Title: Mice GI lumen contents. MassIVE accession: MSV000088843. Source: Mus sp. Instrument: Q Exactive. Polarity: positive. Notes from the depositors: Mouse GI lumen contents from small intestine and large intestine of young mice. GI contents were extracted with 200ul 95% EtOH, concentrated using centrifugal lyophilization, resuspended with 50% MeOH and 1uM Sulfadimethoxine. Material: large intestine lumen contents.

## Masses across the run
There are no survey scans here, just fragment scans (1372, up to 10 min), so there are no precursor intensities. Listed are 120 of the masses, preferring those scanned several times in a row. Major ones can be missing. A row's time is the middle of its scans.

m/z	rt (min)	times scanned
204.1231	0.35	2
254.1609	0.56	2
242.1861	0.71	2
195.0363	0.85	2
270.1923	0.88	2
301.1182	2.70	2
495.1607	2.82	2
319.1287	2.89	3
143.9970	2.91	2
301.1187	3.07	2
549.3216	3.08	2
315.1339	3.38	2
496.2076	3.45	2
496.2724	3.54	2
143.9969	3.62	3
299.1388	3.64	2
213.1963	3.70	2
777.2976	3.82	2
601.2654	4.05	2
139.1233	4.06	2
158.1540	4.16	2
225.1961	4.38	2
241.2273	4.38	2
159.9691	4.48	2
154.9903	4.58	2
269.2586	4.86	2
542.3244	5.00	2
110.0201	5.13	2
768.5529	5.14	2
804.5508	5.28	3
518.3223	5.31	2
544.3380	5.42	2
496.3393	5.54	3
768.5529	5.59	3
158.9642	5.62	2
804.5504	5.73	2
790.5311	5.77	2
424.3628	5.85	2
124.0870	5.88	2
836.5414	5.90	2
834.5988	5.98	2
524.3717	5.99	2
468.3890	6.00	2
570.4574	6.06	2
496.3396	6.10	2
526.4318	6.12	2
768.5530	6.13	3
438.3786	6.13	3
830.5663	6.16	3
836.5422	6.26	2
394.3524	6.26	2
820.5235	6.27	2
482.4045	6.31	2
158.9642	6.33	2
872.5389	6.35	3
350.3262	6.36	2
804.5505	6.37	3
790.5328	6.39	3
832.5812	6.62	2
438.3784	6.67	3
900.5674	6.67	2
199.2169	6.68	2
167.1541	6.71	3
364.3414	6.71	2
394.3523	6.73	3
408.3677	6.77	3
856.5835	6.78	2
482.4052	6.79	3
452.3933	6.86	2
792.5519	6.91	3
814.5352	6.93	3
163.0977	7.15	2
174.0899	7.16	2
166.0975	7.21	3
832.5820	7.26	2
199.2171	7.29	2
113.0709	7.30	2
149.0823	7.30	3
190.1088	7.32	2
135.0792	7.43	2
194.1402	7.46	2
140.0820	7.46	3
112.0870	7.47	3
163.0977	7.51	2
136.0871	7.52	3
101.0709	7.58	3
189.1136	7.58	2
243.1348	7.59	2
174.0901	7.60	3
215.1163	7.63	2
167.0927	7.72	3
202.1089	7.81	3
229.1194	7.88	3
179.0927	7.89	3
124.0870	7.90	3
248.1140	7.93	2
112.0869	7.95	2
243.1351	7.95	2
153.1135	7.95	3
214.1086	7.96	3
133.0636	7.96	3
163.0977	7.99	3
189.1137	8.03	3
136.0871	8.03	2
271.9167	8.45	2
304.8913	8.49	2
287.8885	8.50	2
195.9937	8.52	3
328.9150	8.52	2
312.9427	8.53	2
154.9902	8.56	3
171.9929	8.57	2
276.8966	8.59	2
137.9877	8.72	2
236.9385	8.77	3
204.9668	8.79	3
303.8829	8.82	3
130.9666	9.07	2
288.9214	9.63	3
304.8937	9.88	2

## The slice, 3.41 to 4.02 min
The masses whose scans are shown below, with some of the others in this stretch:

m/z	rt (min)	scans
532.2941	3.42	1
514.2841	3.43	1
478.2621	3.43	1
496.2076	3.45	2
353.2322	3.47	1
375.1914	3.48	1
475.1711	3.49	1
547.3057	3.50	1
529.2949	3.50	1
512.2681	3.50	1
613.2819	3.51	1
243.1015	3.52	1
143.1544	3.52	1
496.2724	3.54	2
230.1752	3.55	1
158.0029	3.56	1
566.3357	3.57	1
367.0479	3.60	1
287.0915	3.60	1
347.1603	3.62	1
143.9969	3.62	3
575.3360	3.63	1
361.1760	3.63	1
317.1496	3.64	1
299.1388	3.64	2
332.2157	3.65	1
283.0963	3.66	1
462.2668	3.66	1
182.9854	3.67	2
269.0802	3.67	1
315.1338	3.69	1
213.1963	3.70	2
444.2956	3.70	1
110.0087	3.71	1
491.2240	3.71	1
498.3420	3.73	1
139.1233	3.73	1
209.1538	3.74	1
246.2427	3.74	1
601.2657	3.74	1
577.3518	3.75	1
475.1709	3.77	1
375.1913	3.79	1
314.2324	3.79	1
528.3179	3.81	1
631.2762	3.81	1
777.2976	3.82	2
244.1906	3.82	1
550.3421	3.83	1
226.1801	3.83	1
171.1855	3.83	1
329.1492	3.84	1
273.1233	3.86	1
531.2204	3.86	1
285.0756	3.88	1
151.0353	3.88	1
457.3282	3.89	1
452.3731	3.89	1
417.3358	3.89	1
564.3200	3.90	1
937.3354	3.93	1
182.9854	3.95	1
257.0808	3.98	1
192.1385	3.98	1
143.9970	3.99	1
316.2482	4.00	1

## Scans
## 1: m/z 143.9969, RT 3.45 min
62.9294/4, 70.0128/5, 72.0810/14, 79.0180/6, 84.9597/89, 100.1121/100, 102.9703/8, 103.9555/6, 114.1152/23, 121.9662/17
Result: Reads as inorganic or metal-containing ion. This scan alone may not settle the call.

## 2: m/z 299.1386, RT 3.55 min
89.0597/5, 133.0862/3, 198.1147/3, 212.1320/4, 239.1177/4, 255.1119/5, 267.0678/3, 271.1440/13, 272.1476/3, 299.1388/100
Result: Best ion formula, uncertain: C17H19N2O3+.
Annotated peaks:
198.1147 C13H14N2+•
239.1177 C15H15N2O+ loss of C2H4O2
255.1119 C15H15N2O2+ loss of C2H4O
271.1440 C16H19N2O2+ loss of CO
299.1388 C17H19N2O3+ precursor

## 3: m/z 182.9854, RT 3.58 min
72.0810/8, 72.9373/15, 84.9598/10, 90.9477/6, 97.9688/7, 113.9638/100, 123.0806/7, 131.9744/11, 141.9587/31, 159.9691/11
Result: Reads as inorganic or metal-containing ion.

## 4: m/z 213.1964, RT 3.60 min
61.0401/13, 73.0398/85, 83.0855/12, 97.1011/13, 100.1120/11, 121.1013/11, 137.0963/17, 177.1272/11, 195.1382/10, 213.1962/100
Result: Ion C12H25N2O+, likely [M+H]+ of C12H24N2O; structure open.
Annotated peaks:
73.0398 C2H5N2O+
83.0855 C6H11+
97.1011 C7H13+
100.1120 C6H14N+
121.1013 C9H13+
213.1962 C12H25N2O+ precursor

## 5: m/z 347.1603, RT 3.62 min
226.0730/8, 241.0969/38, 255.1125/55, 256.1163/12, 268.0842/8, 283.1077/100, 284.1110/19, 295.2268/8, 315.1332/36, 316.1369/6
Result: Ion C18H23N2O5+, likely [M+H]+ of C18H22N2O5; structure open.
Annotated peaks:
241.0969 C14H13N2O2+
255.1125 C15H15N2O2+ loss of C3H8O3
283.1077 C16H15N2O3+
315.1332 C17H19N2O4+ loss of CH4O

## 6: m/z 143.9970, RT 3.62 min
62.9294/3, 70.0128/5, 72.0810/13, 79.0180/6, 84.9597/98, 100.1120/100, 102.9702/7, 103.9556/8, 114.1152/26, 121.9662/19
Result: Reads as inorganic or metal-containing ion. This scan alone may not settle the call.

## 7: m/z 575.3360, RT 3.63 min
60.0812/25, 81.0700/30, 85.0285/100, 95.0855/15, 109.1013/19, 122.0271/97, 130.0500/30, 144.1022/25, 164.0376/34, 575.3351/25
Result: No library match. Tentative formulas, best first: C28H51N2O8S+, score 0.11. By mass alone: 144.1022 C7H14NO2+, 130.0500 C5H8NO3+, 109.1013 C8H13+, 95.0855 C7H11+, 85.0285 C4H5O2+, 81.0700 C6H9+, 60.0812 C3H10N+.

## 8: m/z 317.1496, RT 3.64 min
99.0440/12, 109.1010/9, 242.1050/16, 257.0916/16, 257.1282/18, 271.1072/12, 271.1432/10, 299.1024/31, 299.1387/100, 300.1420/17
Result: Ion C17H21N2O4+, likely [M+H]+ of C17H20N2O4; structure open.
Annotated peaks:
99.0440 C5H7O2+
109.1010 C8H13+
242.1050 C14H14N2O2+•
257.0916 C14H13N2O3+ loss of C3H8O
257.1282 C15H17N2O2+ loss of C2H4O2
271.1072 C15H15N2O3+ loss of C2H6O
271.1432 C16H19N2O2+ loss of CH2O2
299.1387 C17H19N2O3+ loss of H2O

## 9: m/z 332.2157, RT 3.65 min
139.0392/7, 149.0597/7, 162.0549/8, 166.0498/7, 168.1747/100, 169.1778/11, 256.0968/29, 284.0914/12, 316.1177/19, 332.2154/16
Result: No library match. Formula: undetermined. By mass alone: 168.1747 C11H22N+.

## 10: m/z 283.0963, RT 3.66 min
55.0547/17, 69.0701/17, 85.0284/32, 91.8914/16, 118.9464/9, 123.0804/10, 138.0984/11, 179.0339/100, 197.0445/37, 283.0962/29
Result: Best ion formula, uncertain: C17H15O4+.
Structure candidates for C17H14O4 [M+H]+, most likely first:
13% 4-hydroxy-7-(2-phenylethoxy)chromen-2-one, O=c1cc(O)c2ccc(OCCc3ccccc3)cc2o1
87% none of these
Annotated peaks:
55.0547 C4H7+
69.0701 C5H9+
85.0284 C4H5O2+
179.0339 C9H7O4+
283.0962 C17H15O4+ precursor

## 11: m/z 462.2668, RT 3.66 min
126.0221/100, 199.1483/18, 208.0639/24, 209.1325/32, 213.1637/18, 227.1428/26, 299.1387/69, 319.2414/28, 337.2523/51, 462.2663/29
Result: Best ion formula, uncertain: C26H40NO4S+. May be an in-source fragment.
Annotated peaks:
126.0221 C2H8NO3S+
199.1483 C15H19+
208.0639 C7H14NO4S+
209.1325 C16H17+
213.1637 C16H21+
227.1428 C16H19O+
319.2414 C24H31+
337.2523 C24H33O+
462.2663 C26H40NO4S+ precursor

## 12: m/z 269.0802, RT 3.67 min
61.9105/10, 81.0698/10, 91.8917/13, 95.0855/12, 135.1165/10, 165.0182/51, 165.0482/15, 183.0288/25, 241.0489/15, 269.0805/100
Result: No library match. Formula: undetermined. Mass differences fit C2H4 to 241.0489. By mass alone: 95.0855 C7H11+, 81.0698 C6H9+.

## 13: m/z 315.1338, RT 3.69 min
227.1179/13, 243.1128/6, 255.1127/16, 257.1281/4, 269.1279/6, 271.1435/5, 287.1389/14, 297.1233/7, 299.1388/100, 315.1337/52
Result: The ion is C17H19N2O4+.

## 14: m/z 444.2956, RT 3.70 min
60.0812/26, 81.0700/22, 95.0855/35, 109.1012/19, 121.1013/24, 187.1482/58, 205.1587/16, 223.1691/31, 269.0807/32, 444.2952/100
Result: Ion C23H42NO7+, likely [M+H]+ of C23H41NO7; structure open.
Annotated peaks:
60.0812 C3H10N+
81.0700 C6H9+
95.0855 C7H11+
109.1012 C8H13+
121.1013 C9H13+
187.1482 C14H19+
205.1587 C14H21O+
223.1691 C14H23O2+
444.2952 C23H42NO7+ precursor

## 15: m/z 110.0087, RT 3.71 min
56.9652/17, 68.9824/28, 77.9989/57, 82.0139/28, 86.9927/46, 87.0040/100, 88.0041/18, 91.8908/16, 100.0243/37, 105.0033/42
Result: Reads as magnesium adduct ion (MgC3H4NO2+).

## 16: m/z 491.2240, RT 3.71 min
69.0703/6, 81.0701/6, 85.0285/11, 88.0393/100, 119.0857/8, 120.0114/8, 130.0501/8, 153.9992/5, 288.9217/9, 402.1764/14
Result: Ion C22H39N2O6S2+, likely [M+H]+ of C22H38N2O6S2; structure open.
Annotated peaks:
69.0703 C5H9+
81.0701 C6H9+
85.0285 C4H5O2+
88.0393 C3H6NO2+
119.0857 C9H11+
120.0114 C3H6NO2S+
130.0501 C5H8NO3+
153.9992 C3H8NO2S2+
402.1764 C19H32NO4S2+ loss of C3H7NO2

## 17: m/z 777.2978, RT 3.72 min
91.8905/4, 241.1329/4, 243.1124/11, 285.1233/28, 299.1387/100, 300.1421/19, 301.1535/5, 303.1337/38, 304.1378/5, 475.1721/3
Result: Ion C39H45N4O13+, likely [M+H]+ of C39H44N4O13; structure open.
Annotated peaks:
243.1124 C14H15N2O2+
285.1233 C16H17N2O3+
299.1387 C17H19N2O3+
303.1337 C16H19N2O4+

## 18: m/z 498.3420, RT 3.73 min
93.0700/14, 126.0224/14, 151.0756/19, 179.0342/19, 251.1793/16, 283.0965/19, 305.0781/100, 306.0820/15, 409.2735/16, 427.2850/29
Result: Best ion formula, uncertain: C27H48NO7+.

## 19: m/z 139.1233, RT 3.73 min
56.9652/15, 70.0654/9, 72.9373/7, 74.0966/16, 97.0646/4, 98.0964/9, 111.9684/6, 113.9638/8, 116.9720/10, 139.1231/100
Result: Best ion formula, uncertain: C8H15N2+. The call may need more than this one scan.

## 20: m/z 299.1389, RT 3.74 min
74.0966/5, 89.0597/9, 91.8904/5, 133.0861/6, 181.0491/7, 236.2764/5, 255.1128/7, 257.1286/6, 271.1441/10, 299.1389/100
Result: Best ion formula, uncertain: C17H19N2O3+.
Annotated peaks:
74.0966 C4H12N+
255.1128 C15H15N2O2+ loss of C2H4O
257.1286 C15H17N2O2+ loss of C2H2O
271.1441 C16H19N2O2+ loss of CO
299.1389 C17H19N2O3+ precursor

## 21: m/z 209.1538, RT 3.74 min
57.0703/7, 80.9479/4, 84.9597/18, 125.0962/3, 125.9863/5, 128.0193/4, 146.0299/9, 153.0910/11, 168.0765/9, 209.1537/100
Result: The ion is C13H21O2+. This scan alone may not settle the call.

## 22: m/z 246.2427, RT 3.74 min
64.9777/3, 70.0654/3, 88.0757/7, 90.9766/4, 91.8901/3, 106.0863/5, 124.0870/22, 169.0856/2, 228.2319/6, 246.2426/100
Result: The ion is C14H32NO2+. This scan alone may not settle the call.

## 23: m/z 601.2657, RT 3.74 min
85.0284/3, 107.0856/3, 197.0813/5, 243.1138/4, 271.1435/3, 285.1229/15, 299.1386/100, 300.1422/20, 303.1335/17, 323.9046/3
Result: The ion is C33H37N4O7+.
Annotated peaks:
285.1229 C16H17N2O3+
299.1386 C17H19N2O3+
303.1335 C16H19N2O4+

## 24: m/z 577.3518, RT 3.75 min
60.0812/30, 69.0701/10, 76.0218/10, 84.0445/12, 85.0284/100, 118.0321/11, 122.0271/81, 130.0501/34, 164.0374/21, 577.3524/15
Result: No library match. Formula: undetermined. By mass alone: 130.0501 C5H8NO3+, 85.0284 C4H5O2+, 84.0445 C4H6NO+, 69.0701 C5H9+, 60.0812 C3H10N+.

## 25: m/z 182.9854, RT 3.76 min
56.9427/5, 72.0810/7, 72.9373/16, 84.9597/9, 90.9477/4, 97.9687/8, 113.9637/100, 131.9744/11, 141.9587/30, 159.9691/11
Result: Reads as inorganic or metal-containing ion.

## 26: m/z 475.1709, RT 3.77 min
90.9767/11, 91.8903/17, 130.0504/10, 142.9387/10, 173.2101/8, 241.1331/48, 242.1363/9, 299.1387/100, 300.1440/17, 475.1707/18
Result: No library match. Tentative formulas, best first: C23H27N2O9+, score 0.46. Mass differences fit C6H8O6 to 299.1387. By mass alone: 130.0504 C5H8NO3+.

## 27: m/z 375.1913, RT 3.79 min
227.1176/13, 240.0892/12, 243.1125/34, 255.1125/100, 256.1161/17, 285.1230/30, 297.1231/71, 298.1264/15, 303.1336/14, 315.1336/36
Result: Ion C20H27N2O5+, likely [M+H]+ of C20H26N2O5; structure open.
Annotated peaks:
227.1176 C14H15N2O+
240.0892 C14H12N2O2+•
243.1125 C14H15N2O2+
255.1125 C15H15N2O2+
285.1230 C16H17N2O3+ loss of C4H10O2
297.1231 C17H17N2O3+
303.1336 C16H19N2O4+ loss of C4H8O
315.1336 C17H19N2O4+ loss of C3H8O

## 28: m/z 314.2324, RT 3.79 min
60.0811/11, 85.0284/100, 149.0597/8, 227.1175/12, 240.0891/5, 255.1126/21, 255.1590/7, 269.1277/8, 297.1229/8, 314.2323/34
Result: CAR 10:1, C17H31NO4, [M+H]+; acylcarnitine by its class-specific fragments.
Annotated peaks:
60.0811 C3H10N+
85.0284 C4H5O2+
149.0597 C9H9O2+
255.1590 C14H23O4+ loss of C3H9N
314.2323 C17H32NO4+ precursor

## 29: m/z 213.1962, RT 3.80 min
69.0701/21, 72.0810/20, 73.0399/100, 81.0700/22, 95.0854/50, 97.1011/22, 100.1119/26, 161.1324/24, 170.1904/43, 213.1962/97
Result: Ion C12H25N2O+, likely [M+H]+ of C12H24N2O; structure open.
Annotated peaks:
69.0701 C5H9+
72.0810 C4H10N+
73.0399 C2H5N2O+
81.0700 C6H9+
95.0854 C7H11+
97.1011 C7H13+
100.1119 C6H14N+
170.1904 C11H24N+ loss of HNCO
213.1962 C12H25N2O+ precursor

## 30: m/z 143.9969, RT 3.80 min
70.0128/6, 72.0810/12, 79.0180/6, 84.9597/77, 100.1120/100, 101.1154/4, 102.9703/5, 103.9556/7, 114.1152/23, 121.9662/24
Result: Reads as inorganic or metal-containing ion. This scan alone may not settle the call.

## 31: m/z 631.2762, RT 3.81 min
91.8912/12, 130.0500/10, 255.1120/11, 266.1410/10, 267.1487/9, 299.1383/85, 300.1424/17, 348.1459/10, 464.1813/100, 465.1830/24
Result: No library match. Formula: undetermined. By mass alone: 130.0500 C5H8NO3+.

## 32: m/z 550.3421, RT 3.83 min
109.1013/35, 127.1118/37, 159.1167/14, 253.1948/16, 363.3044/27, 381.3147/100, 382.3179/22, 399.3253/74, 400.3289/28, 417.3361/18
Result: Ion C27H52NO8S+, likely [M+NH4]+ of C27H48O8S; structure open.

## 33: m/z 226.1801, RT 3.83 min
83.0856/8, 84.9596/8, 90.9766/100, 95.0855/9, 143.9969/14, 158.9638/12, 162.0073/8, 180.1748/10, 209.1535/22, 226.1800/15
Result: Best ion formula, uncertain: C13H24NO2+. Some main peaks are unassigned, so the spectrum may be mixed.

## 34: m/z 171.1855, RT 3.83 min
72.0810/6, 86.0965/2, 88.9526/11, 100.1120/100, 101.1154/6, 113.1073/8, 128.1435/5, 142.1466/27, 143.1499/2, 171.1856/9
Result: Ion C10H23N2+, likely [M+H]+ of C10H22N2; structure open.
Structure candidates for C10H22N2 [M+H]+, most likely first:
17% N,N,N',N'-tetraethylethene-1,2-diamine, CCN(C=CN(CC)CC)CC
83% none of these
Annotated peaks:
72.0810 C4H10N+ loss of C6H13N
100.1120 C6H14N+ loss of C4H9N
113.1073 C6H13N2+ loss of C4H10
128.1435 C8H18N+ loss of C2H5N
171.1856 C10H23N2+ precursor

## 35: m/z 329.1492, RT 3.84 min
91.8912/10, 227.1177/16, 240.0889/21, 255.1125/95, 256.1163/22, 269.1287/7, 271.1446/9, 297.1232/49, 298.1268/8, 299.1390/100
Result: Best ion formula, uncertain: C18H21N2O4+.
Annotated peaks:
227.1177 C14H15N2O+
240.0889 C14H12N2O2+•
255.1125 C15H15N2O2+ loss of C3H6O2
269.1287 C16H17N2O2+ loss of C2H4O2
271.1446 C16H19N2O2+ loss of C2H2O2
297.1232 C17H17N2O3+ loss of CH4O
299.1390 C17H19N2O3+ loss of CH2O

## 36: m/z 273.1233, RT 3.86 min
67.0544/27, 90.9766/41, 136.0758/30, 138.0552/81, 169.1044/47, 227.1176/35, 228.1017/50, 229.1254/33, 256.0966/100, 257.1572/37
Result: Ion C15H17N2O3+, likely [M+H]+ of C15H16N2O3; structure open.
Annotated peaks:
67.0544 C5H7+
136.0758 C8H10NO+
138.0552 C7H8NO2+
227.1176 C14H15N2O+ loss of CH2O2
228.1017 C14H14NO2+ loss of CH3NO
256.0966 C15H14NO3+ loss of NH3

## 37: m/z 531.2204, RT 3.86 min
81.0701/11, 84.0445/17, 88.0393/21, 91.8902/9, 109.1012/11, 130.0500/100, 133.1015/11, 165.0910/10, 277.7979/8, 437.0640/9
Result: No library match. Formula: undetermined. By mass alone: 133.1015 C10H13+, 130.0500 C5H8NO3+, 109.1012 C8H13+, 88.0393 C3H6NO2+, 84.0445 C4H6NO+, 81.0701 C6H9+.

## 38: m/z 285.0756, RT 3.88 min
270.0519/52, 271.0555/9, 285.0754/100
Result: Ion C16H13O5+, likely [M+H]+ of C16H12O5; structure open.
Structure candidates for C16H12O5 [M+H]+, most likely first:
29% wogonin, COc1c(O)cc(O)c2c(=O)cc(-c3ccccc3)oc12
7% Galangin 3-methyl ether, COc1c(-c2ccccc2)oc2cc(O)cc(O)c2c1=O
5% Oroxylin A, COc1c(O)cc2oc(-c3ccccc3)cc(=O)c2c1O
3% Acacetin, COc1ccc(-c2cc(=O)c3c(O)cc(O)cc3o2)cc1
56% none of these
Annotated peaks:
270.0519 C15H10O5+•
285.0754 C16H13O5+ precursor

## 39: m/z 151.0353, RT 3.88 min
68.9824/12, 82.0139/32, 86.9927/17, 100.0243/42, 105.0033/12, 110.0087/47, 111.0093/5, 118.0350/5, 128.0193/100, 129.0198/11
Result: Reads as magnesium adduct ion (MgC5H7N2O2+).

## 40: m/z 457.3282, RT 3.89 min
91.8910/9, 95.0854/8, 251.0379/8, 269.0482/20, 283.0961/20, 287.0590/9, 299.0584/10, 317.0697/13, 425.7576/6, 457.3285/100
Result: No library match. Formula: undetermined. By mass alone: 95.0854 C7H11+.

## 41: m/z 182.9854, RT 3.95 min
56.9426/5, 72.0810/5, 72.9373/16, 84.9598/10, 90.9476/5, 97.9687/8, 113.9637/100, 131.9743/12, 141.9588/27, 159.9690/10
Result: Reads as inorganic or metal-containing ion.

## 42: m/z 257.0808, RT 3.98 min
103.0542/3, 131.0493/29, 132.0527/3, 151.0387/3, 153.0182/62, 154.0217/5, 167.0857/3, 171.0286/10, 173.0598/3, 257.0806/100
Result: Pinocembrin, C15H12O4, [M+H]+, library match (level 2). SMILES O=C1CC(c2ccccc2)Oc2cc(O)cc(O)c21.
Annotated peaks:
103.0542 C8H7+
131.0493 C9H7O+
151.0387 C8H7O3+
153.0182 C7H5O4+
173.0598 C11H9O2+ loss of C4H4O2
257.0806 C15H13O4+ precursor

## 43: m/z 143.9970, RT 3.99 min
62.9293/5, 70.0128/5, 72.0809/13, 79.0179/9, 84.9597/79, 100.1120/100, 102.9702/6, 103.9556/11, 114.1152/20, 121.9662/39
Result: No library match. Formula: undetermined. By mass alone: 79.0179 C5H3O+.

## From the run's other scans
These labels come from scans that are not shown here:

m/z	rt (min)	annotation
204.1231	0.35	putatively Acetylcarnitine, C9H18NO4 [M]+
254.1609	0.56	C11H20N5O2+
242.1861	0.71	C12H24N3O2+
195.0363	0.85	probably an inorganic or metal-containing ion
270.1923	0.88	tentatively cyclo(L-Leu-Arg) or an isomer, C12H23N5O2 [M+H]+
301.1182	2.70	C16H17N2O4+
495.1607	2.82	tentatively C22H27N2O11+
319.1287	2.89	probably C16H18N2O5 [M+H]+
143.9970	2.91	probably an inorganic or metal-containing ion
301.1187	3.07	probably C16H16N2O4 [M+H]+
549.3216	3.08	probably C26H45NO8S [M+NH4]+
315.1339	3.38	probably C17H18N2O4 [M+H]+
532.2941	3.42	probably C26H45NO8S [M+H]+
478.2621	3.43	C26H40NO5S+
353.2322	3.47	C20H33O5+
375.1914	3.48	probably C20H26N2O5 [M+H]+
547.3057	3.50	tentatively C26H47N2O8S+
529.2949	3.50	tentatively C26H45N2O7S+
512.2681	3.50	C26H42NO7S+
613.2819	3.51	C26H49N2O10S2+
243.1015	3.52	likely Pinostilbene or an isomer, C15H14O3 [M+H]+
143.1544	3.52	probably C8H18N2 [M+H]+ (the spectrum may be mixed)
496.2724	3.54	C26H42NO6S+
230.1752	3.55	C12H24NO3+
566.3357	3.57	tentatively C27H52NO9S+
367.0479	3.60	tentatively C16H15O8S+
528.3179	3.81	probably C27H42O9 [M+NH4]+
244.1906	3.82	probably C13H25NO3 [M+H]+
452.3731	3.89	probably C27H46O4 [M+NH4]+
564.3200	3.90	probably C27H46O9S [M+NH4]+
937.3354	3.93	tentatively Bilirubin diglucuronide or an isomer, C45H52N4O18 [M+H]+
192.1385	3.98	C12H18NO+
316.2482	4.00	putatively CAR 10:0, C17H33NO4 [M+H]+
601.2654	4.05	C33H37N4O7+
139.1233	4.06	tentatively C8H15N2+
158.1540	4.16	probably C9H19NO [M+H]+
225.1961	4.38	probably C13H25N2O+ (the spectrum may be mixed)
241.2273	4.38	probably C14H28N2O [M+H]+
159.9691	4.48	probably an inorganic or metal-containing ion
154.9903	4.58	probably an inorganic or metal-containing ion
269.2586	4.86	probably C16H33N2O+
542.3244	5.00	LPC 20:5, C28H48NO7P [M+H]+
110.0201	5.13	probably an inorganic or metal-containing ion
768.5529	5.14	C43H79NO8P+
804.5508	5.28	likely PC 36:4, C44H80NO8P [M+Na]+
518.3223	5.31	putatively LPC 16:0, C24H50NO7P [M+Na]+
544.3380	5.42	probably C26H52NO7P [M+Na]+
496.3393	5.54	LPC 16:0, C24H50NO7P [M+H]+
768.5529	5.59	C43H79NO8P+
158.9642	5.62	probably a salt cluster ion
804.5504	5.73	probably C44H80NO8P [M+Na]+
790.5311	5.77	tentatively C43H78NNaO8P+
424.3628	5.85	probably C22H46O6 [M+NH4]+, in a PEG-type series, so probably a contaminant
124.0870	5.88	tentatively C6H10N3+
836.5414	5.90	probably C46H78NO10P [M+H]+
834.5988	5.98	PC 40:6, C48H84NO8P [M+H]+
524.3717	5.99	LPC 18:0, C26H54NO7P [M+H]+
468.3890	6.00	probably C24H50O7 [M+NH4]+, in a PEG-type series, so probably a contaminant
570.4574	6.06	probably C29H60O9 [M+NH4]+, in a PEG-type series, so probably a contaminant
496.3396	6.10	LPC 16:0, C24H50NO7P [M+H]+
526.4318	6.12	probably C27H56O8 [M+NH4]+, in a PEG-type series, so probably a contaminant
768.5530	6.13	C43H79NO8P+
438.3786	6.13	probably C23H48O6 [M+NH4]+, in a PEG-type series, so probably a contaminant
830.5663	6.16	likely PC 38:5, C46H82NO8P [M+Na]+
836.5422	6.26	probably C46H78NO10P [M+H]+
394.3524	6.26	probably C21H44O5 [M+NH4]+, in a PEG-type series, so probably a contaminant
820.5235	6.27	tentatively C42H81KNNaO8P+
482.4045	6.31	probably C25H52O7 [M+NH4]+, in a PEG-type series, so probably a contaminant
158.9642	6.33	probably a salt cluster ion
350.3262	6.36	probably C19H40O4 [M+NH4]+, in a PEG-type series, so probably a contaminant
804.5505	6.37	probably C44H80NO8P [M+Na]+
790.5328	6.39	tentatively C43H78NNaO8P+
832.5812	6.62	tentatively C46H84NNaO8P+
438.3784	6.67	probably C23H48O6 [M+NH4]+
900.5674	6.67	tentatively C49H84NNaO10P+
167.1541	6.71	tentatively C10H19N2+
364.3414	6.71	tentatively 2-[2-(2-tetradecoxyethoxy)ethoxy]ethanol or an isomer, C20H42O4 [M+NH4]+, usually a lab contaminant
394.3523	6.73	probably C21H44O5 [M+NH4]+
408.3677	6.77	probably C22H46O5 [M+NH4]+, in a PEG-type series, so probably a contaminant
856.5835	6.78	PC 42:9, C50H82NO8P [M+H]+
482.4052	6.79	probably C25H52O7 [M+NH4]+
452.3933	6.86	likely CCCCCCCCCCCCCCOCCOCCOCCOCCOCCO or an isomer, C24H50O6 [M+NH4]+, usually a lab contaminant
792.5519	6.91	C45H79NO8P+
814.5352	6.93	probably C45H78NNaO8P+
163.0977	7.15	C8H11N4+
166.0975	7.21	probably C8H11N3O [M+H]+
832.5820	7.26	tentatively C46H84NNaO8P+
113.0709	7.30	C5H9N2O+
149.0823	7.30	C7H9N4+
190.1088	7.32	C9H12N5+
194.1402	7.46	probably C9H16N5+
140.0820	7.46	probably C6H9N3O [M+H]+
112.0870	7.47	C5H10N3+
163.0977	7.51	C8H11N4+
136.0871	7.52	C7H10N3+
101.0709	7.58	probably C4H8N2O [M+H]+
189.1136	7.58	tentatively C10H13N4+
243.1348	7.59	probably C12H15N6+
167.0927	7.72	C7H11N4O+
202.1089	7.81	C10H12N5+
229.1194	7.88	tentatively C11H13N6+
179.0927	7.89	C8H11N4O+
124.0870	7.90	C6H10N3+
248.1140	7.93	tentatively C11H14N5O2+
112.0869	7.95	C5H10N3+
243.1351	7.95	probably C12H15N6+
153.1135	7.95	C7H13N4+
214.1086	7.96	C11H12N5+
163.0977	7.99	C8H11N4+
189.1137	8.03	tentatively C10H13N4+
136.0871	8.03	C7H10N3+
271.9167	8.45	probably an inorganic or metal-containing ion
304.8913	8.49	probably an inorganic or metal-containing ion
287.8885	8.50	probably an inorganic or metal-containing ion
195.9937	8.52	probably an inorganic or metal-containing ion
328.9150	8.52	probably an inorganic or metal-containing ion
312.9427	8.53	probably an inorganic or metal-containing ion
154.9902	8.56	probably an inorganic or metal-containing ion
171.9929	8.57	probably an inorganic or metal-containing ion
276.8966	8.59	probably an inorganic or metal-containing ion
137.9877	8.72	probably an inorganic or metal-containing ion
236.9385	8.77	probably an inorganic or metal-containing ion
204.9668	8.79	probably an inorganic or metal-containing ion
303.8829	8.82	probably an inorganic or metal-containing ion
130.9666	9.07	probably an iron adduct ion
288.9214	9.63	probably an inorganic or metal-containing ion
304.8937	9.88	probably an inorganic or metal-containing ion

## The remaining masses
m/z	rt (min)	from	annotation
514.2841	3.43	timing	probably [M+H-H2O]+ of the molecule that gives 532.2941 (C26H45NO8S)
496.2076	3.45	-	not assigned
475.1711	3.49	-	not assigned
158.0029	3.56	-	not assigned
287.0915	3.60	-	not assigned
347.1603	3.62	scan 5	probably C18H22N2O5 [M+H]+
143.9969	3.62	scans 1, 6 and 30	probably an inorganic or metal-containing ion
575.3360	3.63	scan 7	not assigned
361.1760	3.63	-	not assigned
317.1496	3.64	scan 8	probably C17H20N2O4 [M+H]+
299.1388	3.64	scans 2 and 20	tentatively C17H19N2O3+
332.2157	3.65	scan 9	not assigned
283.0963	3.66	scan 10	tentatively C17H15O4+
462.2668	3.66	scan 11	tentatively C26H40NO4S+
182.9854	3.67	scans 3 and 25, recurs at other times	probably an inorganic or metal-containing ion (perhaps background, or a peak's tail)
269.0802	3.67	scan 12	not assigned
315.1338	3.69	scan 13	probably C17H19N2O4+
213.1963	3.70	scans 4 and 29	probably C12H24N2O [M+H]+
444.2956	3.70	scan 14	probably C23H41NO7 [M+H]+
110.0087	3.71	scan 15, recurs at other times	probably a magnesium adduct ion (perhaps background, or a peak's tail)
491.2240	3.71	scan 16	probably C22H38N2O6S2 [M+H]+
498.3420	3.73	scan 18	tentatively C27H48NO7+
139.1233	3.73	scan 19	tentatively C8H15N2+
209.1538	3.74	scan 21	probably C13H21O2+
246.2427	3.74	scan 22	probably C14H32NO2+
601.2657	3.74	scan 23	C33H37N4O7+
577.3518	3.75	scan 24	not assigned
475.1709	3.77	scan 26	not assigned
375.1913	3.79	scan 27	probably C20H26N2O5 [M+H]+
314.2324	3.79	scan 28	CAR 10:1, C17H31NO4 [M+H]+
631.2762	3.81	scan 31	not assigned
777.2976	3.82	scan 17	probably C39H44N4O13 [M+H]+
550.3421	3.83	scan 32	probably C27H48O8S [M+NH4]+
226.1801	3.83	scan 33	tentatively C13H24NO2+ (the spectrum may be mixed)
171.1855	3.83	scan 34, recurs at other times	probably C10H22N2 [M+H]+ (perhaps background, or a peak's tail)
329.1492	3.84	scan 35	tentatively C18H21N2O4+
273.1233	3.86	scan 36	probably C15H16N2O3 [M+H]+
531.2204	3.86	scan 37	not assigned
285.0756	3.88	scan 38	probably C16H12O5 [M+H]+
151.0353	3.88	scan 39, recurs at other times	probably a magnesium adduct ion (perhaps background, or a peak's tail)
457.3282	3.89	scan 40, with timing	probably [M+Na]+ of the molecule that gives 452.3731 (C27H46O4)
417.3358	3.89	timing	probably [M+H-H2O]+ of the molecule that gives 452.3731 (C27H46O4)
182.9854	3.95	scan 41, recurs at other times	probably an inorganic or metal-containing ion (perhaps background, or a peak's tail)
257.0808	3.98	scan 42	putatively Pinocembrin, C15H12O4 [M+H]+
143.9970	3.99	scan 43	not assigned
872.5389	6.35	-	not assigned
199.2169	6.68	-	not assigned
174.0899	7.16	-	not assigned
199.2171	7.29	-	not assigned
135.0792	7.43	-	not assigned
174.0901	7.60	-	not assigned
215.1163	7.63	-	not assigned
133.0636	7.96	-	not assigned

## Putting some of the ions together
- At 3.42 min, 2 masses probably come from one molecule, C26H45NO8S: 532.2941 [M+H]+ and 514.2841 [M+H-H2O]+.
- At 3.89 min, 3 masses probably come from one molecule, C27H46O4: 452.3731 [M+NH4]+, 457.3282 [M+Na]+ and 417.3358 [M+H-H2O]+.